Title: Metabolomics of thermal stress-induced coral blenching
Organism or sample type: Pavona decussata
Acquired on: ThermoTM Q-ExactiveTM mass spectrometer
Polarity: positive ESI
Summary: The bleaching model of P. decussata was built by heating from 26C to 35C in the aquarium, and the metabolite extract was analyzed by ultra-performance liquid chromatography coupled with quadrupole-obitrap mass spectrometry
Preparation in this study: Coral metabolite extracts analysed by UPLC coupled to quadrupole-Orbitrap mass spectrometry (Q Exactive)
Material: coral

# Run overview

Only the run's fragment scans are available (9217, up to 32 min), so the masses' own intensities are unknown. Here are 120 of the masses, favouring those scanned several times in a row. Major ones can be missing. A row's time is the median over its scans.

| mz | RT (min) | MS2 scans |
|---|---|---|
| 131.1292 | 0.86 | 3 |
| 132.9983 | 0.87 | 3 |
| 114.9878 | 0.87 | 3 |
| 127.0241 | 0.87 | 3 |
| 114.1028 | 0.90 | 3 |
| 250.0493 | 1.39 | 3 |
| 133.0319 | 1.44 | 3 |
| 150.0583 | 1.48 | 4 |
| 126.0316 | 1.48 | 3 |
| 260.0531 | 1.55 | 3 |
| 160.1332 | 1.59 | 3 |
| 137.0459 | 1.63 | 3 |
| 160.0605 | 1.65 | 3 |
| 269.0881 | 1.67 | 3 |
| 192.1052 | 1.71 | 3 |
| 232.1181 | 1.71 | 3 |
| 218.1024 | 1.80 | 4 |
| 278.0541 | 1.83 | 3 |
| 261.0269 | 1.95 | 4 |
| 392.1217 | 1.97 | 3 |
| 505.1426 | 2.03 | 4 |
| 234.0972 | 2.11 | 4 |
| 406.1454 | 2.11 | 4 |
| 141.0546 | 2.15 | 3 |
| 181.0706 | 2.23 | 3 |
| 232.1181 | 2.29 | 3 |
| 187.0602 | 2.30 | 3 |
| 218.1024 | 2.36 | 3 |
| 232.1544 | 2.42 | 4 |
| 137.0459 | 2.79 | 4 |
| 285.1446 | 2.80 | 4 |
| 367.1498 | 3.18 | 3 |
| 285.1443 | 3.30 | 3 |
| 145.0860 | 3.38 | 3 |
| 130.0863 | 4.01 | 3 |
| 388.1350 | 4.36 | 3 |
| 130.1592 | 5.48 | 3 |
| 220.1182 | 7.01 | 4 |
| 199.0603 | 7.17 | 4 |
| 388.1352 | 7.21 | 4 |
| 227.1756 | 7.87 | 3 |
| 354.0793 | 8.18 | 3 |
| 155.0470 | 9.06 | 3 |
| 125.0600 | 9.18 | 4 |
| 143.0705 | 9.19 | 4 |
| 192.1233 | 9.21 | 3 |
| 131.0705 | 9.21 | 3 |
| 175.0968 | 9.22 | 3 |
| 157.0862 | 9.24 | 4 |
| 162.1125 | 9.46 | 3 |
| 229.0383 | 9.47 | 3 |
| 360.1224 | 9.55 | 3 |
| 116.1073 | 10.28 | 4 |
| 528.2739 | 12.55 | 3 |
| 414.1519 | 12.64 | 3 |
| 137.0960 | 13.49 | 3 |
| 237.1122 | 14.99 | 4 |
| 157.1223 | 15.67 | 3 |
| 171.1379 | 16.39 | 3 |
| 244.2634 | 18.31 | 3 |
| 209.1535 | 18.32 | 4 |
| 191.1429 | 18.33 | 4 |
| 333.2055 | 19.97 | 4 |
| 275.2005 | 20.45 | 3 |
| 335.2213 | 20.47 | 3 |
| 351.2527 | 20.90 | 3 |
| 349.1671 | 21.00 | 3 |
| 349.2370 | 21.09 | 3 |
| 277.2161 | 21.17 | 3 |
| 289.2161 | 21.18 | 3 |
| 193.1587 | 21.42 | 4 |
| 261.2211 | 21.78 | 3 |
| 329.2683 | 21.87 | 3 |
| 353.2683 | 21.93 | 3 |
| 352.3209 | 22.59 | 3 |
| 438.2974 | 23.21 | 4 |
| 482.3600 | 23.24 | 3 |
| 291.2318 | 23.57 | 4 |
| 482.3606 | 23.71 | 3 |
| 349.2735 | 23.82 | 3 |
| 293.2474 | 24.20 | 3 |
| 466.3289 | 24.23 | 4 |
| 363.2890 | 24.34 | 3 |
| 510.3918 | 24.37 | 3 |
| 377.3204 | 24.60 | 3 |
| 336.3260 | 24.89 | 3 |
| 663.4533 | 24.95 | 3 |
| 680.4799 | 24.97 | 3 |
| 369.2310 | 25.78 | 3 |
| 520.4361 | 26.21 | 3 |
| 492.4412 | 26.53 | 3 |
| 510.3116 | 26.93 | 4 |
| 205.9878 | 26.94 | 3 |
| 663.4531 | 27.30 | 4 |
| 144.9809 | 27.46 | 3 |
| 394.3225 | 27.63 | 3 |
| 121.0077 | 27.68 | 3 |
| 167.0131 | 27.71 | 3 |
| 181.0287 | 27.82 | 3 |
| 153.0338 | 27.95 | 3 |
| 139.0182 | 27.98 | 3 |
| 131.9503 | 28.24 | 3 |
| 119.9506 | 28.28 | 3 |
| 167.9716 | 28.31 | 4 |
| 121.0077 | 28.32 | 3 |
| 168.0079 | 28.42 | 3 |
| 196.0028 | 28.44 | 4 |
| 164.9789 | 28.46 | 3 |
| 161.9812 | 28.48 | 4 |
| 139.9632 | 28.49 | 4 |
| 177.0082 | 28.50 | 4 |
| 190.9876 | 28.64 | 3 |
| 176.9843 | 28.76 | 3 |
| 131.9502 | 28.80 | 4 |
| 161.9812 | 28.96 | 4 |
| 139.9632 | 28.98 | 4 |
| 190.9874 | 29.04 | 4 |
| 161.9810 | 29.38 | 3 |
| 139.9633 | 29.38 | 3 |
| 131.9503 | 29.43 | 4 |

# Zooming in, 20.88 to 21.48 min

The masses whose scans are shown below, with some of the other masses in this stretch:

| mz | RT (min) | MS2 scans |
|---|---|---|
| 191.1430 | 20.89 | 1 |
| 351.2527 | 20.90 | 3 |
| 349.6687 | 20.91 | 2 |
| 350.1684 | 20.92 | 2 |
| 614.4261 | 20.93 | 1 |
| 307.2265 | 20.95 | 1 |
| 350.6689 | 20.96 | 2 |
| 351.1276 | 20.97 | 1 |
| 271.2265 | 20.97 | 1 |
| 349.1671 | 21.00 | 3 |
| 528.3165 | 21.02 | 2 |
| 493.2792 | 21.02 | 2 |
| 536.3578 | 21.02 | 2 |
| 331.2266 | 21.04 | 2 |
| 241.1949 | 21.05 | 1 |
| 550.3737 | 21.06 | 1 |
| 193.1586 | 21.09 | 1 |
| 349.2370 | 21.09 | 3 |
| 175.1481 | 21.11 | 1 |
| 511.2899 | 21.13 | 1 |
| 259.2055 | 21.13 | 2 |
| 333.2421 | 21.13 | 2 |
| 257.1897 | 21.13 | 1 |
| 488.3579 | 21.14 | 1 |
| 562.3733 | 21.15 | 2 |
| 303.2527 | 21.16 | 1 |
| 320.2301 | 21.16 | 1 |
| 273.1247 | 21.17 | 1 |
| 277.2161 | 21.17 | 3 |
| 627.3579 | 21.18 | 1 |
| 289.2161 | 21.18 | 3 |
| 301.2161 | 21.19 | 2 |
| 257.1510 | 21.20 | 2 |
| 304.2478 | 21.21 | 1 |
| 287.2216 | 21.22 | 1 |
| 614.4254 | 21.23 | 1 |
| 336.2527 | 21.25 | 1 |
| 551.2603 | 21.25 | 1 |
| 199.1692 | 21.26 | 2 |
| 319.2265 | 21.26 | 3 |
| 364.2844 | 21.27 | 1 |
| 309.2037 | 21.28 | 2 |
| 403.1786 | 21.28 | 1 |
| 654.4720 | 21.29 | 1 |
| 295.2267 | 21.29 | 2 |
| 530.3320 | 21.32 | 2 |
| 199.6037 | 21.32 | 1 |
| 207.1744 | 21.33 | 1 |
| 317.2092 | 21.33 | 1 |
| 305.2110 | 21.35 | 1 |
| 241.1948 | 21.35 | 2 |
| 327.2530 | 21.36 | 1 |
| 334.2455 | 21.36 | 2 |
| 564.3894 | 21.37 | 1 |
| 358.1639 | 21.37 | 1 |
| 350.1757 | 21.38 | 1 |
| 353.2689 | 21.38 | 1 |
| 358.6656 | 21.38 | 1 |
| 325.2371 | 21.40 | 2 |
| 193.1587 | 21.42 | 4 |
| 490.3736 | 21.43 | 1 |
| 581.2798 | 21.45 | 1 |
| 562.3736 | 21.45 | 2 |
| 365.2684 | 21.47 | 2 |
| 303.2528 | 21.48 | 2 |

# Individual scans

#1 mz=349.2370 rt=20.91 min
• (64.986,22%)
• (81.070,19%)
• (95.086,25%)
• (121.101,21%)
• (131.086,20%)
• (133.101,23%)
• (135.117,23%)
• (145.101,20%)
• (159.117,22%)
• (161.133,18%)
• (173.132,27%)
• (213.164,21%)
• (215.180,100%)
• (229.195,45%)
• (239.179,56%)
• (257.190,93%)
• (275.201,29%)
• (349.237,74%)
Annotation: Composition C21H33O4+; not identified further.
Peak formulas, by exact mass:
  81.070 C6H9+
  95.086 C7H11+
  121.101 C9H13+
  131.086 C10H11+
  133.101 C10H13+
  135.117 C10H15+
  145.101 C11H13+
  159.117 C12H15+
  161.133 C12H17+
  173.132 C13H17+
  213.164 C16H21+
  215.180 C16H23+
  229.195 C17H25+
  239.179 C18H23+
  257.190 C18H25O+ (loss of C3H8O3)
  275.201 C18H27O2+ (loss of C3H6O2)
  349.237 C21H33O4+ (precursor)

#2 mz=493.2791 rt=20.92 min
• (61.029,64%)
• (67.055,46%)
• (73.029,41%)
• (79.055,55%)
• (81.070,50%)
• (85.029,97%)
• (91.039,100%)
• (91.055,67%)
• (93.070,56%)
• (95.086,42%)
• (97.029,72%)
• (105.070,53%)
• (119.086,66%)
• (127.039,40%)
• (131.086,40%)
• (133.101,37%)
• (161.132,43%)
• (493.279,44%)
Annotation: Composition C27H41O8+; not identified further.
Peak formulas, by exact mass:
  61.029 C2H5O2+
  67.055 C5H7+
  73.029 C3H5O2+
  79.055 C6H7+
  81.070 C6H9+
  85.029 C4H5O2+
  91.039 C3H7O3+
  91.055 C7H7+
  93.070 C7H9+
  95.086 C7H11+
  97.029 C5H5O2+
  105.070 C8H9+
  119.086 C9H11+
  127.039 C6H7O3+
  131.086 C10H11+
  133.101 C10H13+
  161.132 C12H17+
  493.279 C27H41O8+ (precursor)

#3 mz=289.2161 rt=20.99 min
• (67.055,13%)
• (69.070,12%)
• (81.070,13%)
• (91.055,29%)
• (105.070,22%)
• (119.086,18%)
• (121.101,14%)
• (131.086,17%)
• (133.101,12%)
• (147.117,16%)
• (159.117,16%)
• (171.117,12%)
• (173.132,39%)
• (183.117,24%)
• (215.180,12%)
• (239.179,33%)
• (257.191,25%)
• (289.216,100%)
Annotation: Composition C19H29O2+; not identified further.
Peak formulas, by exact mass:
  67.055 C5H7+
  69.070 C5H9+
  81.070 C6H9+
  91.055 C7H7+
  105.070 C8H9+
  119.086 C9H11+
  121.101 C9H13+
  131.086 C10H11+
  133.101 C10H13+
  147.117 C11H15+
  159.117 C12H15+
  171.117 C13H15+
  173.132 C13H17+
  215.180 C16H23+ (loss of C3H6O2)
  239.179 C18H23+
  257.191 C18H25O+ (loss of CH4O)
  289.216 C19H29O2+ (precursor)

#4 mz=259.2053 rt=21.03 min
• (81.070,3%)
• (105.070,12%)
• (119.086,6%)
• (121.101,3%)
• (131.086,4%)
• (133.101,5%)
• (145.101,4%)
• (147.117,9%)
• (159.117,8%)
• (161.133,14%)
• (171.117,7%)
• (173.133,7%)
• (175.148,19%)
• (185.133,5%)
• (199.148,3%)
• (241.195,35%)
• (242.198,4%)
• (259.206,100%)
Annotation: Composition C18H27O+; not identified further. Likely class: Fatty Acyls.
Peak formulas, by exact mass:
  81.070 C6H9+
  105.070 C8H9+
  119.086 C9H11+
  121.101 C9H13+
  131.086 C10H11+
  133.101 C10H13+
  145.101 C11H13+
  147.117 C11H15+
  159.117 C12H15+
  161.133 C12H17+ (loss of C6H10O)
  171.117 C13H15+ (loss of C5H12O)
  173.133 C13H17+ (loss of C5H10O)
  175.148 C13H19+ (loss of C5H8O)
  185.133 C14H17+ (loss of C4H10O)
  199.148 C15H19+ (loss of C3H8O)
  241.195 C18H25+ (loss of H2O)
  259.206 C18H27O+ (precursor)

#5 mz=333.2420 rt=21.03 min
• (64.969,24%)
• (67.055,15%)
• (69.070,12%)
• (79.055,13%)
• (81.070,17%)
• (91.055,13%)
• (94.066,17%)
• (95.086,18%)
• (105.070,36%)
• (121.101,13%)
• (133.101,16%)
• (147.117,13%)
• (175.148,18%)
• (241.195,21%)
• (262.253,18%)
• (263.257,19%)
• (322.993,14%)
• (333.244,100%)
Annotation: Composition C21H33O3+; not identified further.
Peak formulas, by exact mass:
  67.055 C5H7+
  69.070 C5H9+
  79.055 C6H7+
  81.070 C6H9+
  91.055 C7H7+
  95.086 C7H11+
  105.070 C8H9+
  121.101 C9H13+
  133.101 C10H13+
  147.117 C11H15+
  175.148 C13H19+
  241.195 C18H25+ (loss of C3H8O3)
  333.244 C21H33O3+ (precursor)

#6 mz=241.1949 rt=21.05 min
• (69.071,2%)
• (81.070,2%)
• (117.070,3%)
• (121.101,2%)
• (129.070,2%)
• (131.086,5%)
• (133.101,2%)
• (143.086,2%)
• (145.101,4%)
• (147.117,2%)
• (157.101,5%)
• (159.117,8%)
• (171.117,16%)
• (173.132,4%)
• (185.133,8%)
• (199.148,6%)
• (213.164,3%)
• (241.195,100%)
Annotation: Composition C18H25+; not identified further.
Peak formulas, by exact mass:
  69.071 C5H9+
  81.070 C6H9+
  117.070 C9H9+
  121.101 C9H13+
  129.070 C10H9+
  131.086 C10H11+
  133.101 C10H13+
  143.086 C11H11+ (loss of C7H14)
  145.101 C11H13+ (loss of C7H12)
  147.117 C11H15+ (loss of C7H10)
  157.101 C12H13+ (loss of C6H12)
  159.117 C12H15+ (loss of C6H10)
  171.117 C13H15+ (loss of C5H10)
  173.132 C13H17+ (loss of C5H8)
  185.133 C14H17+ (loss of C4H8)
  199.148 C15H19+ (loss of C3H6)
  213.164 C16H21+ (loss of C2H4)
  241.195 C18H25+ (precursor)

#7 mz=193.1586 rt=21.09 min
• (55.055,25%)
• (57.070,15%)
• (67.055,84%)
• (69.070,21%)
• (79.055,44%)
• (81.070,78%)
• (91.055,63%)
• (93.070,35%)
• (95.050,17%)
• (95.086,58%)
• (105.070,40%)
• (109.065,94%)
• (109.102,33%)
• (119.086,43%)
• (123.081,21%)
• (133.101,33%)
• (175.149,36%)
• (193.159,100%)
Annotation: Composition C13H21O+; not identified further.
Peak formulas, by exact mass:
  55.055 C4H7+
  57.070 C4H9+
  67.055 C5H7+
  69.070 C5H9+
  79.055 C6H7+
  81.070 C6H9+
  91.055 C7H7+
  93.070 C7H9+
  95.050 C6H7O+ (loss of C7H14)
  95.086 C7H11+ (loss of C6H10O)
  105.070 C8H9+ (loss of C5H12O)
  109.065 C7H9O+ (loss of C6H12)
  109.102 C8H13+ (loss of C5H8O)
  119.086 C9H11+ (loss of C4H10O)
  123.081 C8H11O+ (loss of C5H10)
  133.101 C10H13+ (loss of C3H8O)
  175.149 C13H19+ (loss of H2O)
  193.159 C13H21O+ (precursor)

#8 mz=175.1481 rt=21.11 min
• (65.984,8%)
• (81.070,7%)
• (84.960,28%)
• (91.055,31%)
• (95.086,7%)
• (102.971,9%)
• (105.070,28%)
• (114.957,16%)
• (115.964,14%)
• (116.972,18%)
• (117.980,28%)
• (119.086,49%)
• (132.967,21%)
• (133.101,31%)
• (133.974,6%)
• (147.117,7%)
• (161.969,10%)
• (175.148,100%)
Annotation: Composition C13H19+; not identified further.
Peak formulas, by exact mass:
  81.070 C6H9+ (loss of C7H10)
  91.055 C7H7+ (loss of C6H12)
  95.086 C7H11+ (loss of C6H8)
  105.070 C8H9+ (loss of C5H10)
  119.086 C9H11+ (loss of C4H8)
  133.101 C10H13+ (loss of C3H6)
  147.117 C11H15+ (loss of C2H4)
  175.148 C13H19+ (precursor)

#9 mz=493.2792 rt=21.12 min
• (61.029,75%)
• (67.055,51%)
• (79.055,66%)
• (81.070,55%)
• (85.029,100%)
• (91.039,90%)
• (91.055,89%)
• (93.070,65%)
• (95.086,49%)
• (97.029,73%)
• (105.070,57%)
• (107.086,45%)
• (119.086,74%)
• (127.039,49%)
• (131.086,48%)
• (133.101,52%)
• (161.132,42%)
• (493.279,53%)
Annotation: Composition C27H41O8+; not identified further.
Peak formulas, by exact mass:
  61.029 C2H5O2+
  67.055 C5H7+
  79.055 C6H7+
  81.070 C6H9+
  85.029 C4H5O2+
  91.039 C3H7O3+
  91.055 C7H7+
  93.070 C7H9+
  95.086 C7H11+
  97.029 C5H5O2+
  105.070 C8H9+
  107.086 C8H11+
  119.086 C9H11+
  127.039 C6H7O3+
  131.086 C10H11+
  133.101 C10H13+
  161.132 C12H17+
  493.279 C27H41O8+ (precursor)

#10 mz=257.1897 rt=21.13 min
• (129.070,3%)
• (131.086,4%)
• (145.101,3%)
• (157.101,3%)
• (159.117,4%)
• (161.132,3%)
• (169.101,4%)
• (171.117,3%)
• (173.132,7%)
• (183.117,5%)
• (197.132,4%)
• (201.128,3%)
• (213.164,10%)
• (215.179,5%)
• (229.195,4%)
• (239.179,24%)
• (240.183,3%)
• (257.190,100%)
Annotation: Composition C18H25O+; not identified further.
Peak formulas, by exact mass:
  129.070 C10H9+
  131.086 C10H11+
  145.101 C11H13+
  157.101 C12H13+
  159.117 C12H15+ (loss of C6H10O)
  161.132 C12H17+ (loss of C6H8O)
  169.101 C13H13+ (loss of C5H12O)
  171.117 C13H15+ (loss of C5H10O)
  173.132 C13H17+ (loss of C5H8O)
  183.117 C14H15+ (loss of C4H10O)
  197.132 C15H17+ (loss of C3H8O)
  201.128 C14H17O+ (loss of C4H8)
  213.164 C16H21+ (loss of C2H4O)
  215.179 C16H23+ (loss of C2H2O)
  229.195 C17H25+ (loss of CO)
  239.179 C18H23+ (loss of H2O)
  257.190 C18H25O+ (precursor)

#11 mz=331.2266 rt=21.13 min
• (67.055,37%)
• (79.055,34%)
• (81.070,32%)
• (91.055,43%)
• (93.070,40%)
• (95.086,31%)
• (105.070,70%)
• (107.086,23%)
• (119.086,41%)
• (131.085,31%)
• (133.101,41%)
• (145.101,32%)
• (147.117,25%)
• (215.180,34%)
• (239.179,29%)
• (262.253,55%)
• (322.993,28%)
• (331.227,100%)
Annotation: Composition C21H31O3+; not identified further.
Peak formulas, by exact mass:
  67.055 C5H7+
  79.055 C6H7+
  81.070 C6H9+
  91.055 C7H7+
  93.070 C7H9+
  95.086 C7H11+
  105.070 C8H9+
  107.086 C8H11+
  119.086 C9H11+
  131.085 C10H11+
  133.101 C10H13+
  145.101 C11H13+
  147.117 C11H15+
  215.180 C16H23+
  239.179 C18H23+ (loss of C3H8O3)
  331.227 C21H31O3+ (precursor)

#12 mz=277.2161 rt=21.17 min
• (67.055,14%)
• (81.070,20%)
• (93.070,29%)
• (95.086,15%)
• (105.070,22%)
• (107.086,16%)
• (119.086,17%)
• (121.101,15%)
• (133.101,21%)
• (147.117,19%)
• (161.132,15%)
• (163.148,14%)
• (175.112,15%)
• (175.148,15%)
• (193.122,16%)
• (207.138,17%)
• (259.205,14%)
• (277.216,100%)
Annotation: Composition C18H29O2+; not identified further.
Peak formulas, by exact mass:
  67.055 C5H7+
  81.070 C6H9+
  93.070 C7H9+
  95.086 C7H11+
  105.070 C8H9+
  107.086 C8H11+
  119.086 C9H11+
  121.101 C9H13+
  133.101 C10H13+
  147.117 C11H15+
  161.132 C12H17+
  163.148 C12H19+
  175.112 C12H15O+
  175.148 C13H19+
  193.122 C12H17O2+ (loss of C6H12)
  207.138 C13H19O2+ (loss of C5H10)
  259.205 C18H27O+ (loss of H2O)
  277.216 C18H29O2+ (precursor)

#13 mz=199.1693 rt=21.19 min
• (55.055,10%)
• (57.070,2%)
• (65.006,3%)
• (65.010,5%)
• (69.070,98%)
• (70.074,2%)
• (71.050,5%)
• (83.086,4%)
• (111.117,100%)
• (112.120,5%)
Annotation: Composition C12H23O2+; not identified further.
Peak formulas, by exact mass:
  55.055 C4H7+
  69.070 C5H9+
  71.050 C4H7O+
  111.117 C8H15+ (loss of C4H8O2)

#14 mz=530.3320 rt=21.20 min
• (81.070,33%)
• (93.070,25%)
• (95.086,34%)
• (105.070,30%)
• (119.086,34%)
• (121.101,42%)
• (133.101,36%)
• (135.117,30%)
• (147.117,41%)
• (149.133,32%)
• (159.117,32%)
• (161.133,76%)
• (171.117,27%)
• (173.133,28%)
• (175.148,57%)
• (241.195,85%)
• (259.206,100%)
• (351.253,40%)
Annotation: Likely formula C27H44O9 ([M+NH4]+, ion C27H48NO9+).
Peak formulas, by exact mass:
  81.070 C6H9+
  93.070 C7H9+
  95.086 C7H11+
  105.070 C8H9+
  119.086 C9H11+
  121.101 C9H13+
  133.101 C10H13+
  135.117 C10H15+
  147.117 C11H15+
  149.133 C11H17+
  159.117 C12H15+
  161.133 C12H17+
  171.117 C13H15+
  173.133 C13H17+
  175.148 C13H19+
  241.195 C18H25+
  259.206 C18H27O+
  351.253 C21H35O4+

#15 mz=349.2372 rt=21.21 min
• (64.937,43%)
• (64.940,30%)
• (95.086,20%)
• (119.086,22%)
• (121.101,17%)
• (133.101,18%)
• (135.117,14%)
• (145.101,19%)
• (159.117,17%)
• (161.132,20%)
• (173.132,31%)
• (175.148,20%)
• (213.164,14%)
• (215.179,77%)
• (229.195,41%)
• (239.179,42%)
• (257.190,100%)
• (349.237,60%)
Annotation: Composition C21H33O4+; not identified further.
Peak formulas, by exact mass:
  95.086 C7H11+
  119.086 C9H11+
  121.101 C9H13+
  133.101 C10H13+
  135.117 C10H15+
  145.101 C11H13+
  159.117 C12H15+
  161.132 C12H17+
  173.132 C13H17+
  175.148 C13H19+
  213.164 C16H21+
  215.179 C16H23+
  229.195 C17H25+
  239.179 C18H23+
  257.190 C18H25O+ (loss of C3H8O3)
  349.237 C21H33O4+ (precursor)

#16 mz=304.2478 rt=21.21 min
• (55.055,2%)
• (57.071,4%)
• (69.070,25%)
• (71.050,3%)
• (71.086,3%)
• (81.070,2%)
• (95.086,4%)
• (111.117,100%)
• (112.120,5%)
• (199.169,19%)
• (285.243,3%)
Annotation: Composition C16H34NO4+; not identified further.
Peak formulas, by exact mass:
  57.071 C4H9+
  69.070 C5H9+
  111.117 C8H15+
  199.169 C12H23O2+

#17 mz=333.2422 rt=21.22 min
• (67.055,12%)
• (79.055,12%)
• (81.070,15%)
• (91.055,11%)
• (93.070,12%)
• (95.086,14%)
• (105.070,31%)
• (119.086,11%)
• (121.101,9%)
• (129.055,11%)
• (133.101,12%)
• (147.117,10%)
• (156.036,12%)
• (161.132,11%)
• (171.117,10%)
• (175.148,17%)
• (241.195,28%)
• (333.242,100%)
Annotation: Composition C21H33O3+; not identified further.
Peak formulas, by exact mass:
  67.055 C5H7+
  79.055 C6H7+
  81.070 C6H9+
  91.055 C7H7+
  93.070 C7H9+
  95.086 C7H11+
  105.070 C8H9+
  119.086 C9H11+
  121.101 C9H13+
  129.055 C6H9O3+
  133.101 C10H13+
  147.117 C11H15+
  161.132 C12H17+
  171.117 C13H15+
  175.148 C13H19+
  241.195 C18H25+ (loss of C3H8O3)
  333.242 C21H33O3+ (precursor)

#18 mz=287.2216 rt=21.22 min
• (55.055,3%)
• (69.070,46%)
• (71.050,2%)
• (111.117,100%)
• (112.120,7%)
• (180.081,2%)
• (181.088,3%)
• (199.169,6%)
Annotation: 2,2,4-Trimethyl-1,3-pentadienol diisobutyrate, CC(C)C(=O)OCC(C)(C)C(OC(=O)C(C)C)C(C)C; C16H30O4, [M+H]+. No standard was run. Likely class: Carboxylic acids and derivatives.
Peak formulas, by exact mass:
  69.070 C5H9+
  111.117 C8H15+
  199.169 C12H23O2+ (loss of C4H8O2)
Chance of each structure for C16H30O4 [M+H]+:
  2,2,4-Trimethyl-1,3-pentadienol diisobutyrate, CC(C)C(=O)OCC(C)(C)C(OC(=O)C(C)C)C(C)C: 0.93
  none of these: 0.07

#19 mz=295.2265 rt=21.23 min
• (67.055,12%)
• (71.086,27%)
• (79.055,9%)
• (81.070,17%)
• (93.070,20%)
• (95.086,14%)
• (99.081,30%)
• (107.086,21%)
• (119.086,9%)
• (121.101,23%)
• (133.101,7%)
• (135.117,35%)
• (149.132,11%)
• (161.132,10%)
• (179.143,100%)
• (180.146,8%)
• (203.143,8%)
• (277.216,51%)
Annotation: Lipid FA 18:3;O (C18H30O3, [M+H]+), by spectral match. (fatty acid).
Peak formulas, by exact mass:
  67.055 C5H7+
  71.086 C5H11+
  79.055 C6H7+
  81.070 C6H9+
  93.070 C7H9+
  95.086 C7H11+
  99.081 C6H11O+
  107.086 C8H11+
  119.086 C9H11+
  121.101 C9H13+
  133.101 C10H13+
  135.117 C10H15+
  149.132 C11H17+
  161.132 C12H17+
  179.143 C12H19O+
  277.216 C18H29O2+ (loss of H2O)

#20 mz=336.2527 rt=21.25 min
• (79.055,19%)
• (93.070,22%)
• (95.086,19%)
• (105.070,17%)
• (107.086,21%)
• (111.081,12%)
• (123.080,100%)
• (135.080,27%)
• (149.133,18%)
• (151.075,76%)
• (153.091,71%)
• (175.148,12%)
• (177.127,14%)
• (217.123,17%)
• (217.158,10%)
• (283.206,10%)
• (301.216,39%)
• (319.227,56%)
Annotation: Composition C20H34NO3+; not identified further.
Peak formulas, by exact mass:
  79.055 C6H7+
  93.070 C7H9+
  95.086 C7H11+
  105.070 C8H9+
  107.086 C8H11+
  111.081 C7H11O+
  123.080 C8H11O+
  135.080 C9H11O+
  149.133 C11H17+
  151.075 C9H11O2+
  153.091 C9H13O2+
  175.148 C13H19+
  177.127 C12H17O+
  283.206 C20H27O+ (loss of 2 H2O + NH3)
  301.216 C20H29O2+ (loss of H2O + NH3)
  319.227 C20H31O3+ (loss of NH3)

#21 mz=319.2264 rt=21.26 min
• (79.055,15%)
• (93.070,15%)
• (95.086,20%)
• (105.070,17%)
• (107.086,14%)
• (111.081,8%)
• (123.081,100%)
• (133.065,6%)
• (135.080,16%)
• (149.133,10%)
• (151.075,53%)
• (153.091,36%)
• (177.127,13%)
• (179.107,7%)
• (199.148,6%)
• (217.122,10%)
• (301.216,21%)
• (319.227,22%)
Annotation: Composition C20H31O3+; not identified further.
Peak formulas, by exact mass:
  79.055 C6H7+
  93.070 C7H9+
  95.086 C7H11+
  105.070 C8H9+
  107.086 C8H11+
  111.081 C7H11O+
  123.081 C8H11O+
  133.065 C9H9O+
  135.080 C9H11O+
  149.133 C11H17+
  151.075 C9H11O2+
  153.091 C9H13O2+
  177.127 C12H17O+
  179.107 C11H15O2+
  199.148 C15H19+
  217.122 C14H17O2+
  301.216 C20H29O2+ (loss of H2O)
  319.227 C20H31O3+ (precursor)

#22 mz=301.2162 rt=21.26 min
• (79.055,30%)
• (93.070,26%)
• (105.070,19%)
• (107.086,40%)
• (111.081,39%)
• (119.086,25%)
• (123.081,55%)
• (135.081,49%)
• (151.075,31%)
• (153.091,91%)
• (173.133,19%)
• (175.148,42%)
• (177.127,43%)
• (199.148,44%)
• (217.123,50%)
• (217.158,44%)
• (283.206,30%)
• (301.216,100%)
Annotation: Composition C20H29O2+; not identified further.
Peak formulas, by exact mass:
  79.055 C6H7+
  93.070 C7H9+
  105.070 C8H9+
  107.086 C8H11+
  111.081 C7H11O+
  119.086 C9H11+
  123.081 C8H11O+
  135.081 C9H11O+
  151.075 C9H11O2+
  153.091 C9H13O2+
  173.133 C13H17+
  175.148 C13H19+
  177.127 C12H17O+
  199.148 C15H19+
  217.123 C14H17O2+ (loss of C6H12)
  217.158 C15H21O+ (loss of C5H8O)
  283.206 C20H27O+ (loss of H2O)
  301.216 C20H29O2+ (precursor)

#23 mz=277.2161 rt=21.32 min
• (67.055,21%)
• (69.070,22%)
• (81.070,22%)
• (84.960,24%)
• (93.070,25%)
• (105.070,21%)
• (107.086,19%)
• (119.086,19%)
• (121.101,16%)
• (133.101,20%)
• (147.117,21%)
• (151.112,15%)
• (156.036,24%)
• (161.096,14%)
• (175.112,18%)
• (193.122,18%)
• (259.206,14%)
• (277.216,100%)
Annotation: Composition C18H29O2+; not identified further.
Peak formulas, by exact mass:
  67.055 C5H7+
  69.070 C5H9+
  81.070 C6H9+
  93.070 C7H9+
  105.070 C8H9+
  107.086 C8H11+
  119.086 C9H11+
  121.101 C9H13+
  133.101 C10H13+
  147.117 C11H15+
  151.112 C10H15O+
  161.096 C11H13O+
  175.112 C12H15O+
  193.122 C12H17O2+ (loss of C6H12)
  259.206 C18H27O+ (loss of H2O)
  277.216 C18H29O2+ (precursor)

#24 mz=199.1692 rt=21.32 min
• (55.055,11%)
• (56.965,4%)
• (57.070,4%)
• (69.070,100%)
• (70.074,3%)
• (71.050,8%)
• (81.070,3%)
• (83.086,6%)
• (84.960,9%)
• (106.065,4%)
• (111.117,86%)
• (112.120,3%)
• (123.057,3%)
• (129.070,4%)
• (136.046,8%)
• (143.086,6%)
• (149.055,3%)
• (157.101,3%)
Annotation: Composition C12H23O2+; not identified further.
Peak formulas, by exact mass:
  55.055 C4H7+
  57.070 C4H9+
  69.070 C5H9+
  71.050 C4H7O+
  83.086 C6H11+
  111.117 C8H15+ (loss of C4H8O2)
Chance of each structure:
  CC(C)C(=O)OCC(C)(C)C(O)C(C)C as [M+H-H2O]+: 0.16
  (1-hydroxy-2,2,4-trimethylpentan-3-yl) 2-methylpropanoate, CC(C)C(=O)OC(C(C)C)C(C)(C)CO as [M+H-H2O]+: 0.07
  [(Z)-oct-5-enyl] 2-methylpropanoate, CCC=CCCCCOC(=O)C(C)C as [M+H]+: 0.04
  none of these: 0.73

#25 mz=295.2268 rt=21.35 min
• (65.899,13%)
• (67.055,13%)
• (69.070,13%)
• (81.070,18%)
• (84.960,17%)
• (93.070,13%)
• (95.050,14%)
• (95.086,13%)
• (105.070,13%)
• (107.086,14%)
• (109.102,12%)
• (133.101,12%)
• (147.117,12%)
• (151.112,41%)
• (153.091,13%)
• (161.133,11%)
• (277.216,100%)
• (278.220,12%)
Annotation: Likely formula C18H30O3 ([M+H]+, ion C18H31O3+).
Peak formulas, by exact mass:
  67.055 C5H7+
  69.070 C5H9+
  81.070 C6H9+
  93.070 C7H9+
  95.050 C6H7O+
  95.086 C7H11+
  105.070 C8H9+
  107.086 C8H11+
  109.102 C8H13+
  133.101 C10H13+
  147.117 C11H15+
  151.112 C10H15O+
  153.091 C9H13O2+
  161.133 C12H17+
  277.216 C18H29O2+ (loss of H2O)

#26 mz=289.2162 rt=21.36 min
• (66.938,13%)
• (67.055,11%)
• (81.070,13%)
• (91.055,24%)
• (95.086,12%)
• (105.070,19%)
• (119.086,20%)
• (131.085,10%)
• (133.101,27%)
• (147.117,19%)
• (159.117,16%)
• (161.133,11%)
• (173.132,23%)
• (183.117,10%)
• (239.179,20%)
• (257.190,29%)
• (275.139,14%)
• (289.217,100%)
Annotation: Composition C19H29O2+; not identified further.
Peak formulas, by exact mass:
  67.055 C5H7+
  81.070 C6H9+
  91.055 C7H7+
  95.086 C7H11+
  105.070 C8H9+
  119.086 C9H11+
  131.085 C10H11+
  133.101 C10H13+
  147.117 C11H15+
  159.117 C12H15+
  161.133 C12H17+
  173.132 C13H17+
  257.190 C18H25O+ (loss of CH4O)
  289.217 C19H29O2+ (precursor)

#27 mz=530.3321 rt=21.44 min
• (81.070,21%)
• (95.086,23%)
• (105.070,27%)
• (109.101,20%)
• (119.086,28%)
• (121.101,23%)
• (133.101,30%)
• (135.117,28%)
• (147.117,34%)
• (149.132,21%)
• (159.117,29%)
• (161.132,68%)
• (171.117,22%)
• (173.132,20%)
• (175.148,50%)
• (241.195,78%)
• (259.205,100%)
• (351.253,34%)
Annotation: Likely formula C27H44O9 ([M+NH4]+, ion C27H48NO9+).
Peak formulas, by exact mass:
  81.070 C6H9+
  95.086 C7H11+
  105.070 C8H9+
  109.101 C8H13+
  119.086 C9H11+
  121.101 C9H13+
  133.101 C10H13+
  135.117 C10H15+
  147.117 C11H15+
  149.132 C11H17+
  159.117 C12H15+
  161.132 C12H17+
  171.117 C13H15+
  173.132 C13H17+
  175.148 C13H19+
  241.195 C18H25+
  259.205 C18H27O+
  351.253 C21H35O4+

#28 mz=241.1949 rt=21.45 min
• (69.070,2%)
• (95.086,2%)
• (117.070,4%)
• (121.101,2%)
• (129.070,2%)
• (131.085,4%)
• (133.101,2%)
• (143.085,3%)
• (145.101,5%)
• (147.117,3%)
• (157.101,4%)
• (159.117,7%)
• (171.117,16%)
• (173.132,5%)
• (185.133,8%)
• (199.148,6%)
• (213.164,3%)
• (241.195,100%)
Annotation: Composition C18H25+; not identified further.
Peak formulas, by exact mass:
  69.070 C5H9+
  95.086 C7H11+
  117.070 C9H9+
  121.101 C9H13+
  129.070 C10H9+
  131.085 C10H11+
  133.101 C10H13+
  143.085 C11H11+ (loss of C7H14)
  145.101 C11H13+ (loss of C7H12)
  147.117 C11H15+ (loss of C7H10)
  157.101 C12H13+ (loss of C6H12)
  159.117 C12H15+ (loss of C6H10)
  171.117 C13H15+ (loss of C5H10)
  173.132 C13H17+ (loss of C5H8)
  185.133 C14H17+ (loss of C4H8)
  199.148 C15H19+ (loss of C3H6)
  213.164 C16H21+ (loss of C2H4)
  241.195 C18H25+ (precursor)

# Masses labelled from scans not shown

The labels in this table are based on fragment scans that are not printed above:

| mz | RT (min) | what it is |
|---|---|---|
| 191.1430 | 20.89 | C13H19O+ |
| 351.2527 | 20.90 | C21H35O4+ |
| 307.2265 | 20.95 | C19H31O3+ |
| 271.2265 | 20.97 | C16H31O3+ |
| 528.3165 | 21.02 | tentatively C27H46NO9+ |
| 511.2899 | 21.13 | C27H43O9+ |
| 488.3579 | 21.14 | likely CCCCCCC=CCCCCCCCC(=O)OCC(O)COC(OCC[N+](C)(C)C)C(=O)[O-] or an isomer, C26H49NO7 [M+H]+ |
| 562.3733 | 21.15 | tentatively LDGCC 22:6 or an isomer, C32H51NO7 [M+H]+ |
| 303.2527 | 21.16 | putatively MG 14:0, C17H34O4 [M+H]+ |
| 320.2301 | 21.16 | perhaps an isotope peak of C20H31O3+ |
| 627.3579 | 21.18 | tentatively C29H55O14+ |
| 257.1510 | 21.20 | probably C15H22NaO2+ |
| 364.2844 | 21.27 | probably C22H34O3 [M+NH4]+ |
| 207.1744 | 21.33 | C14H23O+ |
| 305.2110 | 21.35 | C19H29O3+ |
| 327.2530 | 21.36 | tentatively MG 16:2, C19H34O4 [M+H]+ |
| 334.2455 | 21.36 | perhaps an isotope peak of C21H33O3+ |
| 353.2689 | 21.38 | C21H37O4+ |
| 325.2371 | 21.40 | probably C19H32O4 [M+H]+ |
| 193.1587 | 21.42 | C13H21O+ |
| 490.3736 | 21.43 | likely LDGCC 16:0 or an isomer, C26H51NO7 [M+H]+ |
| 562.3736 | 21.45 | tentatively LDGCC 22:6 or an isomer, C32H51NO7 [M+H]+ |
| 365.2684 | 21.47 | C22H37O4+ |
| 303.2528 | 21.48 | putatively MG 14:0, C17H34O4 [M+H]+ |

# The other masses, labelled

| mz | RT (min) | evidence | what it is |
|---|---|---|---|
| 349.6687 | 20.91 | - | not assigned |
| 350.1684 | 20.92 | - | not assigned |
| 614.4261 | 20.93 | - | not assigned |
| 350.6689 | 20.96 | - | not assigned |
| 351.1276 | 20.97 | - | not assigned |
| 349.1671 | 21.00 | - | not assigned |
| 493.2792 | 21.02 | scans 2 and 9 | C27H41O8+ |
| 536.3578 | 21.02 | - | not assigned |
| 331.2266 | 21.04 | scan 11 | C21H31O3+ |
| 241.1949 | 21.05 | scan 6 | C18H25+ |
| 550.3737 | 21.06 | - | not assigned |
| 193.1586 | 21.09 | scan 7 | C13H21O+ |
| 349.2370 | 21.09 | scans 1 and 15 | C21H33O4+ |
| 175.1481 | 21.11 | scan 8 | C13H19+ |
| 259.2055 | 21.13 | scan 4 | C18H27O+ |
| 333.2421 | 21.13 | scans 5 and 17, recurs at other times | C21H33O3+ (perhaps background, or a peak's tail) |
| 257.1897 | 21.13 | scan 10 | C18H25O+ |
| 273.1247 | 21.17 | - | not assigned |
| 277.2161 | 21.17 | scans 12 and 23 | C18H29O2+ |
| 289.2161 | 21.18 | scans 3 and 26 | C19H29O2+ |
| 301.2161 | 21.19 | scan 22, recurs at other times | C20H29O2+ (perhaps background, or a peak's tail) |
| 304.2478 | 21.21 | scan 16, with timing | probably [M+NH4]+ of the molecule that gives 287.2216 (C16H30O4), usually a lab contaminant |
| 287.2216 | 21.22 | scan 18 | 2,2,4-Trimethyl-1,3-pentadienol diisobutyrate, C16H30O4 [M+H]+, usually a lab contaminant |
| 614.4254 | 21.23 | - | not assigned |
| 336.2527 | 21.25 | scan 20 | C20H34NO3+ |
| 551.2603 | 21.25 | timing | probably [M+K]+ of the molecule that gives 530.3320 (C27H44O9) |
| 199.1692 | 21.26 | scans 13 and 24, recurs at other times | C12H23O2+ (perhaps background, or a peak's tail) |
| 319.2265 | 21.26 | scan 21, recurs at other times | C20H31O3+ (perhaps background, or a peak's tail) |
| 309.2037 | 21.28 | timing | probably [M+Na]+ of the molecule that gives 287.2216 (C16H30O4), usually a lab contaminant |
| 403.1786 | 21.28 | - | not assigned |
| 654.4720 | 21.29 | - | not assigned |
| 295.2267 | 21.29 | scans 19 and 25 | putatively FA 18:3;O, C18H30O3 [M+H]+ |
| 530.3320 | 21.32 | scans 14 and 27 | probably C27H44O9 [M+NH4]+ |
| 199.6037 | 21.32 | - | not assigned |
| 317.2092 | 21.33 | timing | probably [M+Na]+ of the molecule that gives 295.2267 (putatively FA 18:3;O) |
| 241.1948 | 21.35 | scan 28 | C18H25+ |
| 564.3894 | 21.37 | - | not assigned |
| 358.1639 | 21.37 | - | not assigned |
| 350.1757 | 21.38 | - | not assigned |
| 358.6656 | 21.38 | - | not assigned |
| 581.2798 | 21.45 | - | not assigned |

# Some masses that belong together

- At 21.22 min, 3 masses probably come from one molecule, 2,2,4-Trimethyl-1,3-pentadienol diisobutyrate (C16H30O4), usually a lab contaminant: 287.2216 [M+H]+, 309.2037 [M+Na]+ and 304.2478 [M+NH4]+.
- At 21.29 min, 2 masses probably come from one molecule, putatively FA 18:3;O (C18H30O3): 295.2267 [M+H]+ and 317.2092 [M+Na]+.
- At 21.32 min, 2 masses probably come from one molecule, C27H44O9: 530.3320 [M+NH4]+ and 551.2603 [M+K]+.